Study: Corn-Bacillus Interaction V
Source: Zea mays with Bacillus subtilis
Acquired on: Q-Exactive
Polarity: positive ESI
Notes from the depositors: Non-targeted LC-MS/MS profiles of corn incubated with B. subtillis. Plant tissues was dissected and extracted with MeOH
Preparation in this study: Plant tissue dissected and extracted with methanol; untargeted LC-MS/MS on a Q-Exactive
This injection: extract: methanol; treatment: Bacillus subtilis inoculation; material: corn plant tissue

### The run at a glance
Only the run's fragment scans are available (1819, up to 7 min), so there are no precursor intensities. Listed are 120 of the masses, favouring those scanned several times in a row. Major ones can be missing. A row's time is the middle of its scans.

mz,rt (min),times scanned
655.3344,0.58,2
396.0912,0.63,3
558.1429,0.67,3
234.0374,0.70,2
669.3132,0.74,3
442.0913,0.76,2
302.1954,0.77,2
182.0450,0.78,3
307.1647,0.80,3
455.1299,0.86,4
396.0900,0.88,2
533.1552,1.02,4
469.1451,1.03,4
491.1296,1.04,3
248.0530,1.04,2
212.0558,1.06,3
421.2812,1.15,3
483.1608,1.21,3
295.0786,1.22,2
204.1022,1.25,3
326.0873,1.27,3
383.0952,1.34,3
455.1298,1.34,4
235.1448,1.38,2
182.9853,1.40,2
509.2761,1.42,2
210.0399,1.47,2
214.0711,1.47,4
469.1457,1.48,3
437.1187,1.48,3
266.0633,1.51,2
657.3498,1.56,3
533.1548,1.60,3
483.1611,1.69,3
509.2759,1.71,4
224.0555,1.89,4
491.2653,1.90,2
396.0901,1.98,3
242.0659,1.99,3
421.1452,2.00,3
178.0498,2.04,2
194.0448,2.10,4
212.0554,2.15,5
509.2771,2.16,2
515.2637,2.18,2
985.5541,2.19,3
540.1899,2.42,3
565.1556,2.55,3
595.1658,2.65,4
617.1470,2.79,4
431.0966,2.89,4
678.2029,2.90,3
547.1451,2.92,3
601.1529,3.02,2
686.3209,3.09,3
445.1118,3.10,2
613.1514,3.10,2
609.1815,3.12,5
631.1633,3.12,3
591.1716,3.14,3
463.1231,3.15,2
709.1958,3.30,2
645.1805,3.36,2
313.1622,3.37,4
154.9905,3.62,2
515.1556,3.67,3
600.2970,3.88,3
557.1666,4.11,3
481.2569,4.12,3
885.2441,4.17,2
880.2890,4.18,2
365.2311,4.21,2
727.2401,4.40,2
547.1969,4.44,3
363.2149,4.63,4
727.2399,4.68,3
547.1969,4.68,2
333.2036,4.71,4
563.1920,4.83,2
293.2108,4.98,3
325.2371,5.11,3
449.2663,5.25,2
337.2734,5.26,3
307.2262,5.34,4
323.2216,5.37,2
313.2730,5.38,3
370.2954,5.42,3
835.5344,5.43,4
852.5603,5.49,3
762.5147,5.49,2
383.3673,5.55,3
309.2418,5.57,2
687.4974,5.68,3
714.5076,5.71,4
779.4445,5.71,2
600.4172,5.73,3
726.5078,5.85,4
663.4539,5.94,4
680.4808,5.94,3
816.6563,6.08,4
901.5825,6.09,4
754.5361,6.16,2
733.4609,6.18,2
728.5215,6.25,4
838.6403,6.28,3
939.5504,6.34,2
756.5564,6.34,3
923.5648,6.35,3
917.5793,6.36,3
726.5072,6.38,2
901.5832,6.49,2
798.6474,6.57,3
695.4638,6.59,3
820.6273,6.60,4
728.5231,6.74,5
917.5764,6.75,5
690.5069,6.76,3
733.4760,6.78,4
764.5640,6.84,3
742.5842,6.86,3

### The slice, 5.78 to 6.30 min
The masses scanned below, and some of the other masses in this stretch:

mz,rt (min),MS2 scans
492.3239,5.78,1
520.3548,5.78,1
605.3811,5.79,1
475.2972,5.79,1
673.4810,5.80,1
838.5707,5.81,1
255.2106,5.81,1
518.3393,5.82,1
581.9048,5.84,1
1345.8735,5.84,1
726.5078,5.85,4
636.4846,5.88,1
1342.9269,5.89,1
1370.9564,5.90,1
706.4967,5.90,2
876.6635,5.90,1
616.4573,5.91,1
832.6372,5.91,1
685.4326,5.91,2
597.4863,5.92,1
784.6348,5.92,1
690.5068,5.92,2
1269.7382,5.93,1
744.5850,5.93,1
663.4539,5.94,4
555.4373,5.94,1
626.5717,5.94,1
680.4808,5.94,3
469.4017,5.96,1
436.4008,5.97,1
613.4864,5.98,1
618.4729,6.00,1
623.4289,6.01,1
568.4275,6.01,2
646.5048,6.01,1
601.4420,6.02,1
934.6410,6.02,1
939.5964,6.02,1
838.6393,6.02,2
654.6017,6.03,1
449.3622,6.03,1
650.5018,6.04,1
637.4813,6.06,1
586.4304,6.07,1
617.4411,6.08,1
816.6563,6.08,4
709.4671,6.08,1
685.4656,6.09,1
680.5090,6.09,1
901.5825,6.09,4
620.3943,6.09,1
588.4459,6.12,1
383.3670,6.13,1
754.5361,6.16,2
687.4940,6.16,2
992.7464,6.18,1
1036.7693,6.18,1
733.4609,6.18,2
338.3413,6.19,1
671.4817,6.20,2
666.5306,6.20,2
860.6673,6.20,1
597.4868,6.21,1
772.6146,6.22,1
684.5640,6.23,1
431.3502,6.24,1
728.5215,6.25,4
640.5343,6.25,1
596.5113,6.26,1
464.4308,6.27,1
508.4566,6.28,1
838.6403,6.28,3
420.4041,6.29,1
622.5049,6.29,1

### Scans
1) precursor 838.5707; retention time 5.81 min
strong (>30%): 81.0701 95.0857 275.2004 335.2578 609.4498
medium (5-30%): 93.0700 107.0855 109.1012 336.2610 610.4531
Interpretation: Fragments with one fitting formula: 109.1012 C8H13+, 107.0855 C8H11+, 95.0857 C7H11+, 93.0700 C7H9+, 81.0701 C6H9+. Formula: undetermined. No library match.

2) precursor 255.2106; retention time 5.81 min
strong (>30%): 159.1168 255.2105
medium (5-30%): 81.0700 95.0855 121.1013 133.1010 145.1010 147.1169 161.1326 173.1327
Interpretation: Ion formula C19H27+; adduct and structure open. Class: Steroids and steroid derivatives.
Structure candidates for C19H30O2 [M+H-2H2O]+, most likely first: CC12C=CCC1C1C(O)CC3CC(O)CCC3(C)C1CC2: 0.10 | other: 0.90
Peak formulas, by exact mass: 81.0700 = C6H9+ loss of C13H18 | 95.0855 = C7H11+ loss of C12H16 | 121.1013 = C9H13+ loss of C10H14 | 133.1010 = C10H13+ loss of C9H14 | 145.1010 = C11H13+ loss of C8H14 | 147.1169 = C11H15+ loss of C8H12 | 159.1168 = C12H15+ loss of C7H12 | 161.1326 = C12H17+ loss of C7H10 | 173.1327 = C13H17+ loss of C6H10 | 255.2105 = C19H27+ (precursor)

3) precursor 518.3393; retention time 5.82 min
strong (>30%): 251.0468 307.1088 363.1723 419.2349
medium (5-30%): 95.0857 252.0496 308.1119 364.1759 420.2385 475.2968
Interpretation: Ion formula probably C30H49NO4P+.
Peak formulas, by exact mass: 95.0857 = C7H11+ | 251.0468 = C12H12O4P+ | 307.1088 = C16H20O4P+ | 363.1723 = C20H28O4P+ loss of C10H21N | 419.2349 = C24H36O4P+ loss of C6H13N | 475.2968 = C28H44O4P+ loss of C2H5N

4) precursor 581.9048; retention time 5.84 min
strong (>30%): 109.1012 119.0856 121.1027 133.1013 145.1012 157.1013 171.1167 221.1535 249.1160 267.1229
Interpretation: Fragments with one fitting formula: 171.1167 C13H15+, 157.1013 C12H13+, 145.1012 C11H13+, 133.1013 C10H13+, 119.0856 C9H11+, 109.1012 C8H13+. Formula: undetermined. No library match.

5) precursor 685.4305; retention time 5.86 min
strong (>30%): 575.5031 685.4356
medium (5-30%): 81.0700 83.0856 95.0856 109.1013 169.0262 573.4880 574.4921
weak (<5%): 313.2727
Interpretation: Fragments with one fitting formula: 109.1013 C8H13+, 95.0856 C7H11+, 83.0856 C6H11+, 81.0700 C6H9+. Formula: undetermined. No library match.

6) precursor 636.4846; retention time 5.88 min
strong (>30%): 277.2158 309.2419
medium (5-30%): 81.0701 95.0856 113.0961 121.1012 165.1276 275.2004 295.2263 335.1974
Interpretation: Ion formula probably C37H66NO7+.
Peak formulas, by exact mass: 81.0701 = C6H9+ | 95.0856 = C7H11+ | 113.0961 = C7H13O+ | 121.1012 = C9H13+ | 165.1276 = C11H17O+ | 275.2004 = C18H27O2+ | 277.2158 = C18H29O2+ | 295.2263 = C18H31O3+ | 309.2419 = C19H33O3+

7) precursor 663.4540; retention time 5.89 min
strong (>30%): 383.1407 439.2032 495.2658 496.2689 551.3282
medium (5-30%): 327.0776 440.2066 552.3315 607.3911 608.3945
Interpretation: C42H63O4P, seen as [M+H]+. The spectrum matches Tris(2,4-di-tert-butylphenyl)phosphate, c1c(C(C)(C)C)ccc(OP(=O)(Oc2ccc(C(C)(C)C)cc2C(C)(C)C)Oc2ccc(C(C)(C)C)cc2C(C)(C)C)c1C(C)(C)C (MSI level 2). A positional isomer or stereoisomer could give the same spectrum. Class: Organic acids and derivatives > Organic phosphoric acids and derivatives.
Peak formulas, by exact mass: 327.0776 = C18H16O4P+ | 383.1407 = C22H24O4P+ | 439.2032 = C26H32O4P+ | 495.2658 = C30H40O4P+ loss of C12H24 | 551.3282 = C34H48O4P+ loss of C8H16 | 607.3911 = C38H56O4P+ loss of C4H8

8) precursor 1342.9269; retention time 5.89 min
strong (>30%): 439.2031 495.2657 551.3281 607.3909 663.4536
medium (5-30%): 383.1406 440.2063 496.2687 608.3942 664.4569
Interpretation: Comes out with scan 7, and together they fit one molecule, C42H63O4P, as [M+H]+ there and [2M+NH4]+ here. So this ion is probably C84H130NO8P2+.

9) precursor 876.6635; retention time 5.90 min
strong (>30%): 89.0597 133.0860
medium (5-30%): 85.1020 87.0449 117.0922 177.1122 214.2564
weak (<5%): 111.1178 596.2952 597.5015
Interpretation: Tentatively CCCCCCCCCCCCCCCCOCCOCCOCCOCCOCCOCCOCCOCCOCCOCCOCCOCCOCCOCCO or a related isomer (C44H90O15, [M+NH4]+). Class: Organooxygen compounds.
Structure candidates for C44H90O15 [M+NH4]+, most likely first: CCCCCCCCCCCCCCCCOCCOCCOCCOCCOCCOCCOCCOCCOCCOCCOCCOCCOCCOCCO: 0.43 | other: 0.57
Peak formulas, by exact mass: 85.1020 = C6H13+ | 87.0449 = C4H7O2+ | 89.0597 = C4H9O2+ | 133.0860 = C6H13O3+ | 177.1122 = C8H17O4+

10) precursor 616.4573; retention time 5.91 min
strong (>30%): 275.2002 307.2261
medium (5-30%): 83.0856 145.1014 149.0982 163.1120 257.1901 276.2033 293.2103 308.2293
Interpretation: Fragments with one fitting formula: 163.1120 C11H15O+, 145.1014 C11H13+, 83.0856 C6H11+. Formula: undetermined. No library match.

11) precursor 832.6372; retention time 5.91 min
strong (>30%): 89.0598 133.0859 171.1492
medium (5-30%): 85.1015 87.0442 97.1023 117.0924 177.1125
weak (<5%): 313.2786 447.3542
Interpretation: Likely formula C42H86O14 ([M+NH4]+, ion C42H90NO14+). Class: Organooxygen compounds. A better scan would help confirm this.
Peak formulas, by exact mass: 85.1015 = C6H13+ | 87.0442 = C4H7O2+ | 89.0598 = C4H9O2+ | 133.0859 = C6H13O3+ | 177.1125 = C8H17O4+

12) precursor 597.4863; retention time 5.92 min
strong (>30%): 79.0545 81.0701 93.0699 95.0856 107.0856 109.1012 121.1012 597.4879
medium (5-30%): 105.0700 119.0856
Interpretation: Ion formula C39H65O4+; adduct and structure open. Class: Glycerolipids.
Peak formulas, by exact mass: 79.0545 = C6H7+ | 81.0701 = C6H9+ | 93.0699 = C7H9+ | 95.0856 = C7H11+ | 105.0700 = C8H9+ | 107.0856 = C8H11+ | 109.1012 = C8H13+ | 119.0856 = C9H11+ | 121.1012 = C9H13+ | 597.4879 = C39H65O4+ (precursor)

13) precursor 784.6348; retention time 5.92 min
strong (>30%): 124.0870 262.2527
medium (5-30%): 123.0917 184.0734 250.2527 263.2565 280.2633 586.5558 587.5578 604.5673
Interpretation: Fragments with one fitting formula: 123.0917 C7H11N2+. Formula: undetermined. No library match.

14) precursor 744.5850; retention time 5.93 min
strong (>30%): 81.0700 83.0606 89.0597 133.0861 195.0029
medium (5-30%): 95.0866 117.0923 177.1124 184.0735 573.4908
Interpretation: Ion formula probably C38H82NO12+.
Structure candidates for C38H78O12 [M+NH4]+, most likely first: CCCCCCCCCCCCCCCCOCCOCCOCCOCCOCCOCCOCCOCCOCCOCCOCCO: 0.15 | other: 0.85
Peak formulas, by exact mass: 81.0700 = C6H9+ | 89.0597 = C4H9O2+ | 133.0861 = C6H13O3+ | 177.1124 = C8H17O4+

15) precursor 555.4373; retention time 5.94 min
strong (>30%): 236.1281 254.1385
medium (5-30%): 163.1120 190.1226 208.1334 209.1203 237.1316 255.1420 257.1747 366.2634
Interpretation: Ion formula probably C31H59N2O6+.
Peak formulas, by exact mass: 163.1120 = C11H15O+ | 190.1226 = C12H16NO+ | 208.1334 = C12H18NO2+ | 236.1281 = C13H18NO3+ | 254.1385 = C13H20NO4+ | 257.1747 = C14H25O4+ | 366.2634 = C21H36NO4+ loss of C10H23NO2

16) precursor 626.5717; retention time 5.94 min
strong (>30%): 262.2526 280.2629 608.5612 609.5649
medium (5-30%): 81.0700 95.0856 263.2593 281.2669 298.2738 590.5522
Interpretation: Likely formula C38H75NO5 ([M+H]+, ion C38H76NO5+).
Peak formulas, by exact mass: 81.0700 = C6H9+ | 95.0856 = C7H11+ | 262.2526 = C18H32N+ | 280.2629 = C18H34NO+ | 298.2738 = C18H36NO2+ | 590.5522 = C38H72NO3+ loss of 2 H2O | 608.5612 = C38H74NO4+ loss of H2O

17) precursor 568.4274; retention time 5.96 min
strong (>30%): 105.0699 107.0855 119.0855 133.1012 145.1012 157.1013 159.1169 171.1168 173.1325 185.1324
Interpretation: Fragments with one fitting formula: 173.1325 C13H17+, 171.1168 C13H15+, 159.1169 C12H15+, 157.1013 C12H13+, 145.1012 C11H13+, 133.1012 C10H13+, 119.0855 C9H11+, 107.0855 C8H11+, 105.0699 C8H9+. Formula candidates: C36H59NO2P+, score 0.10. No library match.

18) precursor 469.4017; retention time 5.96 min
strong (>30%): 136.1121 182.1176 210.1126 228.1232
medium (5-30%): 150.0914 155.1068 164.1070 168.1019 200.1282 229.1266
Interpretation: Fragments with one fitting formula: 136.1121 C9H14N+. Formula candidates: C27H53N2O4+, score 0.31. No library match.

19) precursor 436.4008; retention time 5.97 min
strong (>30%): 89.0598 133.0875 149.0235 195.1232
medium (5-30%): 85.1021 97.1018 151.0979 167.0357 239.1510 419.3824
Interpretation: Likely formula C24H50O5 ([M+NH4]+, ion C24H54NO5+).
Structure candidates for C24H50O5 [M+NH4]+, most likely first: 2-[2-[2-(2-hexadecoxyethoxy)ethoxy]ethoxy]ethanol, CCCCCCCCCCCCCCCCOCCOCCOCCOCCO: 0.45 | other: 0.55
Peak formulas, by exact mass: 85.1021 = C6H13+ | 97.1018 = C7H13+ | 195.1232 = C8H19O5+

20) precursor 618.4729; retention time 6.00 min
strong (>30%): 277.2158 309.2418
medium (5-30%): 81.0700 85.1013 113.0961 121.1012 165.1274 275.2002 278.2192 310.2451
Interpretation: Formula candidates: C37H64NO6+, score 0.67. Under C37H64NO6+: peaks explained: 309.2418 C19H33O3+, 277.2158 C18H29O2+, 275.2002 C18H27O2+, 165.1274 C11H17O+, 121.1012 C9H13+, 113.0961 C7H13O+, 85.1013 C6H13+, 81.0700 C6H9+. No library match.

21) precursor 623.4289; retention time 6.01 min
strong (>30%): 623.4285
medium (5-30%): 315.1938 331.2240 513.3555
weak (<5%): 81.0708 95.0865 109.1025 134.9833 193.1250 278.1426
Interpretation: Fragments with one fitting formula: 95.0865 C7H11+, 81.0708 C6H9+. Formula: undetermined. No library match.

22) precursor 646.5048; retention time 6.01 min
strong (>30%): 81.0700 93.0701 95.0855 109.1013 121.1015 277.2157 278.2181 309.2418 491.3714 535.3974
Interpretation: Fragments with one fitting formula: 121.1015 C9H13+, 109.1013 C8H13+, 95.0855 C7H11+, 93.0701 C7H9+, 81.0700 C6H9+. Formula: undetermined. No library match.

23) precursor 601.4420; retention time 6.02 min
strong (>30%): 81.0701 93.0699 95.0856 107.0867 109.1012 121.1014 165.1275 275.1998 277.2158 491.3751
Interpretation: Fragments with one fitting formula: 121.1014 C9H13+, 109.1012 C8H13+, 95.0856 C7H11+, 93.0699 C7H9+, 81.0701 C6H9+. Formula: undetermined. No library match.

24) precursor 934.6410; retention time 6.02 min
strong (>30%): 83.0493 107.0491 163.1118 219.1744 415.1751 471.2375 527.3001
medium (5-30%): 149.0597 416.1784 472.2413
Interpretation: Likely CC(C)(C)c1cc(CCC(=O)OCC(CO)(COC(=O)CCc2cc(C(C)(C)C)c(O)c(C(C)(C)C)c2)COC(=O)CCc2cc(C(C)(C)C)c(O)c(C(C)(C)C)c2)cc(C(C)(C)C)c1O (C56H84O10, [M+NH4]+).
Structure candidates for C56H84O10 [M+NH4]+, most likely first: CC(C)(C)c1cc(CCC(=O)OCC(CO)(COC(=O)CCc2cc(C(C)(C)C)c(O)c(C(C)(C)C)c2)COC(=O)CCc2cc(C(C)(C)C)c(O)c(C(C)(C)C)c2)cc(C(C)(C)C)c1O: 0.75 | other: 0.25
Peak formulas, by exact mass: 83.0493 = C5H7O+ | 107.0491 = C7H7O+ hydroxybenzyl | 149.0597 = C9H9O2+ | 163.1118 = C11H15O+ | 219.1744 = C15H23O+ | 415.1751 = C23H27O7+ | 471.2375 = C27H35O7+ | 527.3001 = C31H43O7+

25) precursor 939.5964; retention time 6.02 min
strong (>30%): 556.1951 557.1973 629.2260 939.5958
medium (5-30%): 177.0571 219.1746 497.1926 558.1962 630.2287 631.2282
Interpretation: Comes out with scan 24, and together they fit one molecule, C56H84O10, as [M+NH4]+ there and [M+Na]+ here. The ion is then C56H84NaO10+.

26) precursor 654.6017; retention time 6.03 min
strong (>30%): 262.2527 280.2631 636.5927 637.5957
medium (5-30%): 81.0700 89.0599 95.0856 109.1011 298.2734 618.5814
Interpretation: Ion formula C40H80NO5+; adduct and structure open. Class: Sphingolipids.
Peak formulas, by exact mass: 81.0700 = C6H9+ | 95.0856 = C7H11+ | 109.1011 = C8H13+ | 262.2527 = C18H32N+ | 280.2631 = C18H34NO+ | 298.2734 = C18H36NO2+ | 618.5814 = C40H76NO3+ loss of 2 H2O | 636.5927 = C40H78NO4+ loss of H2O

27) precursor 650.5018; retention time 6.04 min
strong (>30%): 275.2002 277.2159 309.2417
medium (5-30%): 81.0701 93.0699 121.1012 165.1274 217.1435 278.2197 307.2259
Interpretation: Ion formula probably C38H68NO7+. A better scan would help confirm this.
Peak formulas, by exact mass: 81.0701 = C6H9+ | 93.0699 = C7H9+ | 121.1012 = C9H13+ | 165.1274 = C11H17O+ | 217.1435 = C11H21O4+ | 275.2002 = C18H27O2+ | 277.2159 = C18H29O2+ | 307.2259 = C19H31O3+ | 309.2417 = C19H33O3+

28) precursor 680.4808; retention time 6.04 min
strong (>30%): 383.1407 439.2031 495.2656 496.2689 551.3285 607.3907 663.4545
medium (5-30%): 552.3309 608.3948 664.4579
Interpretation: Elutes with scan 7, and together they fit one molecule, C42H63O4P, as [M+H]+ there and [M+NH4]+ here. Likely Tris(2,4-di-tert-butylphenyl)phosphate, CC(C)(C)c1ccc(OP(=O)(Oc2ccc(C(C)(C)C)cc2C(C)(C)C)Oc2ccc(C(C)(C)C)cc2C(C)(C)C)c(C(C)(C)C)c1 (C42H63O4P, [M+NH4]+). Class: Organic phosphoric acids and derivatives.
Structure candidates for C42H63O4P [M+NH4]+, most likely first: Tris(2,4-di-tert-butylphenyl)phosphate, CC(C)(C)c1ccc(OP(=O)(Oc2ccc(C(C)(C)C)cc2C(C)(C)C)Oc2ccc(C(C)(C)C)cc2C(C)(C)C)c(C(C)(C)C)c1: 0.84 | other: 0.16
Peak formulas, by exact mass: 383.1407 = C22H24O4P+ | 439.2031 = C26H32O4P+ | 495.2656 = C30H40O4P+ loss of C12H27N | 551.3285 = C34H48O4P+ loss of C8H19N | 607.3907 = C38H56O4P+ loss of C4H11N | 663.4545 = C42H64O4P+ loss of NH3 | 664.4579 = C42H65O4P+•

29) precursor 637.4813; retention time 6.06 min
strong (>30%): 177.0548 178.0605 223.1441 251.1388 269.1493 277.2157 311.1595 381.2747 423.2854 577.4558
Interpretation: Formula: undetermined. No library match.

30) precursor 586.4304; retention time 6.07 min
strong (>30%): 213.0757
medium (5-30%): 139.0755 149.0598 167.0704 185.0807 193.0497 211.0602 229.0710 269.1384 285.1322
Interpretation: Ion formula probably C32H60NO8+.
Peak formulas, by exact mass: 139.0755 = C8H11O2+ | 149.0598 = C9H9O2+ | 167.0704 = C9H11O3+ | 185.0807 = C9H13O4+ | 193.0497 = C10H9O4+ | 211.0602 = C10H11O5+ | 213.0757 = C10H13O5+ | 229.0710 = C10H13O6+ | 269.1384 = C14H21O5+ | 285.1322 = C14H21O6+

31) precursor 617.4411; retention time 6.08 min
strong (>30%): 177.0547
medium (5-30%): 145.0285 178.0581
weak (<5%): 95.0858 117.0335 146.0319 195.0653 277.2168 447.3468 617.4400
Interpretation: Tentatively COc1cc(C=CC(=O)OCC2COC(=O)CCCCCCCCCCCCCCCCCCCCCCCO2)ccc1O or a related isomer (C37H60O7, [M+H]+).
Structure candidates, most likely first: COc1cc(C=CC(=O)OCC2COC(=O)CCCCCCCCCCCCCCCCCCCCCCCO2)ccc1O as [M+H]+: 0.32 | COc1cc(C=CC(=O)OCCCCCCCCCCCCCCCCCCCCCCCC(=O)OCC(O)CO)ccc1O as [M+H-H2O]+: 0.09 | other: 0.59
Peak formulas, by exact mass: 145.0285 = C9H5O2+ | 177.0547 = C10H9O3+ | 617.4400 = C37H61O7+ (precursor)

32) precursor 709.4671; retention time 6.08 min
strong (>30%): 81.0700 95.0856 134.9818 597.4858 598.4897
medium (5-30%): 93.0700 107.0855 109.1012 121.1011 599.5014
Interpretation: Fragments with one fitting formula: 121.1011 C9H13+, 109.1012 C8H13+, 107.0855 C8H11+, 95.0856 C7H11+, 93.0700 C7H9+, 81.0700 C6H9+. Formula: undetermined. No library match.

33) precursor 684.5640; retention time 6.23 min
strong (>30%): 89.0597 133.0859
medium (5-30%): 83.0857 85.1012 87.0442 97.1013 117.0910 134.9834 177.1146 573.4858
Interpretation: Ion formula C36H78NO10+; adduct and structure open. Class: Organooxygen compounds.
Peak formulas, by exact mass: 83.0857 = C6H11+ | 85.1012 = C6H13+ | 87.0442 = C4H7O2+ | 97.1013 = C7H13+ | 117.0910 = C6H13O2+

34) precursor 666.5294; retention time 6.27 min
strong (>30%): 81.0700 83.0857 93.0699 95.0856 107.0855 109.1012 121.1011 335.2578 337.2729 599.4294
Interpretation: Ion formula probably C39H72NO7+.
Peak formulas, by exact mass: 81.0700 = C6H9+ | 83.0857 = C6H11+ | 93.0699 = C7H9+ | 95.0856 = C7H11+ | 107.0855 = C8H11+ | 109.1012 = C8H13+ | 121.1011 = C9H13+ | 335.2578 = C21H35O3+ | 337.2729 = C21H37O3+

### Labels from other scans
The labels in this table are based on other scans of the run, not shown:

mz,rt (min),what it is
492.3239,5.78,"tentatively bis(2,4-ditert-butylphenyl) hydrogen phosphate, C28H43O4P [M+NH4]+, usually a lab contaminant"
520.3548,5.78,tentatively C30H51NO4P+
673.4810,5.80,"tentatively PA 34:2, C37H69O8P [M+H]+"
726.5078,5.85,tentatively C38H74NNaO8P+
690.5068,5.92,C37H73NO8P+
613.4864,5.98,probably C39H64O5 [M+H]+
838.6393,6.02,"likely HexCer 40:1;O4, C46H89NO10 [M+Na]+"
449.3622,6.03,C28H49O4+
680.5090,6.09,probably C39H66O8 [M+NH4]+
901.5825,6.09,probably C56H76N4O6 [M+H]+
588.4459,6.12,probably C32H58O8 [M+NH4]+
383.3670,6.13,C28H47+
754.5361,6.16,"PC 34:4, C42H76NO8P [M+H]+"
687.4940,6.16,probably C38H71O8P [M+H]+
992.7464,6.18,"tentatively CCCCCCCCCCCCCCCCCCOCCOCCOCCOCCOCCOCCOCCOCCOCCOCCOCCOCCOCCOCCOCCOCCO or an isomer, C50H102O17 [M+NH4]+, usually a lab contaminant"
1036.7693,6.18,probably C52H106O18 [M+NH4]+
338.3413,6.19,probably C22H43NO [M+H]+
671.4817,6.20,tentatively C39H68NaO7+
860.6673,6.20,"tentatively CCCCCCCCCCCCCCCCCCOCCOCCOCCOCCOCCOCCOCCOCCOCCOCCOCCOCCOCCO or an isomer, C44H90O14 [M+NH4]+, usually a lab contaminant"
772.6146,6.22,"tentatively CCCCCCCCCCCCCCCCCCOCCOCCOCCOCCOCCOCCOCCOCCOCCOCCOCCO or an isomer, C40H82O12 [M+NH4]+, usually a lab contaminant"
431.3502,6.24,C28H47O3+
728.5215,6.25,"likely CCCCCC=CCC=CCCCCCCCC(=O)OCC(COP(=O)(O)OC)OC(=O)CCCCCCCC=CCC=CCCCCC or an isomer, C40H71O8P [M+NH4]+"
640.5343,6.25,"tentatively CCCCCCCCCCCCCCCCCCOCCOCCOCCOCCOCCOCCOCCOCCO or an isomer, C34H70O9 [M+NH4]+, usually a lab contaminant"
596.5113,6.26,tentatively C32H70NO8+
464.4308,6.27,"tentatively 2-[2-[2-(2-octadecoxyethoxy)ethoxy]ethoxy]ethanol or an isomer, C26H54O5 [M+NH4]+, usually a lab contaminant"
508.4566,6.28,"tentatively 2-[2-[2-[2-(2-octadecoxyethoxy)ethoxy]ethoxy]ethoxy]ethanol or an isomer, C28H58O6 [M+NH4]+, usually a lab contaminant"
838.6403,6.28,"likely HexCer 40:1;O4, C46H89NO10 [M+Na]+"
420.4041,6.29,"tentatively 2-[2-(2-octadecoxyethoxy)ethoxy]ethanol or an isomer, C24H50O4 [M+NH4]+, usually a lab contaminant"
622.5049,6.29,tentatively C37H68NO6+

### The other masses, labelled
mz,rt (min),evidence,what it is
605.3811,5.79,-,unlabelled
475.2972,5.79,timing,"probably [M+H]+ of the molecule that gives 492.3239 (C28H43O4P), usually a lab contaminant"
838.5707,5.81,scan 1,unlabelled
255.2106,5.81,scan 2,C19H27+
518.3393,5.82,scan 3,tentatively C30H49NO4P+
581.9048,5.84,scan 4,unlabelled
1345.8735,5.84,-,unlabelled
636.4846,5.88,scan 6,tentatively C37H66NO7+
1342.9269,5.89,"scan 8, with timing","probably [2M+NH4]+ of the molecule that gives 663.4539 (putatively Tris(2,4-di-tert-butylphenyl)phosphate), usually a lab contaminant"
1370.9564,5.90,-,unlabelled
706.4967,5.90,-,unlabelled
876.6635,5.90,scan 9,"tentatively CCCCCCCCCCCCCCCCOCCOCCOCCOCCOCCOCCOCCOCCOCCOCCOCCOCCOCCOCCO or an isomer, C44H90O15 [M+NH4]+, usually a lab contaminant"
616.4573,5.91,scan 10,unlabelled
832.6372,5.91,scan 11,probably C42H86O14 [M+NH4]+
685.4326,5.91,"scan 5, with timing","probably [M+Na]+ of the molecule that gives 663.4539 (putatively Tris(2,4-di-tert-butylphenyl)phosphate), usually a lab contaminant"
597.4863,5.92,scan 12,C39H65O4+
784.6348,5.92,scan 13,unlabelled
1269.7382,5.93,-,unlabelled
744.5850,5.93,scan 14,tentatively C38H82NO12+
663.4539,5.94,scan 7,"putatively Tris(2,4-di-tert-butylphenyl)phosphate, C42H63O4P [M+H]+, usually a lab contaminant"
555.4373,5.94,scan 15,tentatively C31H59N2O6+
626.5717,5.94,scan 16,probably C38H75NO5 [M+H]+
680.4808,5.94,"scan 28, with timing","probably [M+NH4]+ of the molecule that gives 663.4539 (putatively Tris(2,4-di-tert-butylphenyl)phosphate), usually a lab contaminant"
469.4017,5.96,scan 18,unlabelled
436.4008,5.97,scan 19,probably C24H50O5 [M+NH4]+
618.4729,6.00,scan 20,unlabelled
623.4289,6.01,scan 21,unlabelled
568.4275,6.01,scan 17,unlabelled
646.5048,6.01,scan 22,unlabelled
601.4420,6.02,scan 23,unlabelled
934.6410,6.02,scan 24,"likely CC(C)(C)c1cc(CCC(=O)OCC(CO)(COC(=O)CCc2cc(C(C)(C)C)c(O)c(C(C)(C)C)c2)COC(=O)CCc2cc(C(C)(C)C)c(O)c(C(C)(C)C)c2)cc(C(C)(C)C)c1O, C56H84O10 [M+NH4]+, usually a lab contaminant"
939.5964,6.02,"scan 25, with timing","probably [M+Na]+ of the molecule that gives 934.6410 (C56H84O10), usually a lab contaminant"
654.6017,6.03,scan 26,C40H80NO5+
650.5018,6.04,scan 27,tentatively C38H68NO7+
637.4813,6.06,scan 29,unlabelled
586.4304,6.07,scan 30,tentatively C32H60NO8+
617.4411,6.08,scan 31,"tentatively COc1cc(C=CC(=O)OCC2COC(=O)CCCCCCCCCCCCCCCCCCCCCCCO2)ccc1O or an isomer, C37H60O7 [M+H]+"
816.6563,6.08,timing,probably [M+H]+ of the molecule that gives 838.6393 (likely HexCer 40:1;O4)
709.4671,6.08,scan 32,unlabelled
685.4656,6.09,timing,probably [M+Na]+ of the molecule that gives 680.5090 (C39H66O8)
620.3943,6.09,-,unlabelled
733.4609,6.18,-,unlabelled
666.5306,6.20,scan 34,tentatively C39H72NO7+
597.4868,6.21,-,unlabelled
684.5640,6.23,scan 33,C36H78NO10+

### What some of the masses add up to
- At 5.78 min, 2 masses probably come from one molecule, tentatively bis(2,4-ditert-butylphenyl) hydrogen phosphate (C28H43O4P), usually a lab contaminant: 492.3239 [M+NH4]+ and 475.2972 [M+H]+.
- At 5.94 min, 4 masses probably come from one molecule, putatively Tris(2,4-di-tert-butylphenyl)phosphate (C42H63O4P), usually a lab contaminant: 663.4539 [M+H]+, 685.4326 [M+Na]+, 680.4808 [M+NH4]+ and 1342.9269 [2M+NH4]+.
- At 6.02 min, 2 masses probably come from one molecule, likely CC(C)(C)c1cc(CCC(=O)OCC(CO)(COC(=O)CCc2cc(C(C)(C)C)c(O)c(C(C)(C)C)c2)COC(=O)CCc2cc(C(C)(C)C)c(O)c(C(C)(C)C)c2)cc(C(C)(C)C)c1O (C56H84O10), usually a lab contaminant: 934.6410 [M+NH4]+ and 939.5964 [M+Na]+.
- At 6.02 min, 2 masses probably come from one molecule, likely HexCer 40:1;O4 (C46H89NO10): 838.6393 [M+Na]+ and 816.6563 [M+H]+.
- At 6.09 min, 2 masses probably come from one molecule, C39H66O8: 680.5090 [M+NH4]+ and 685.4656 [M+Na]+.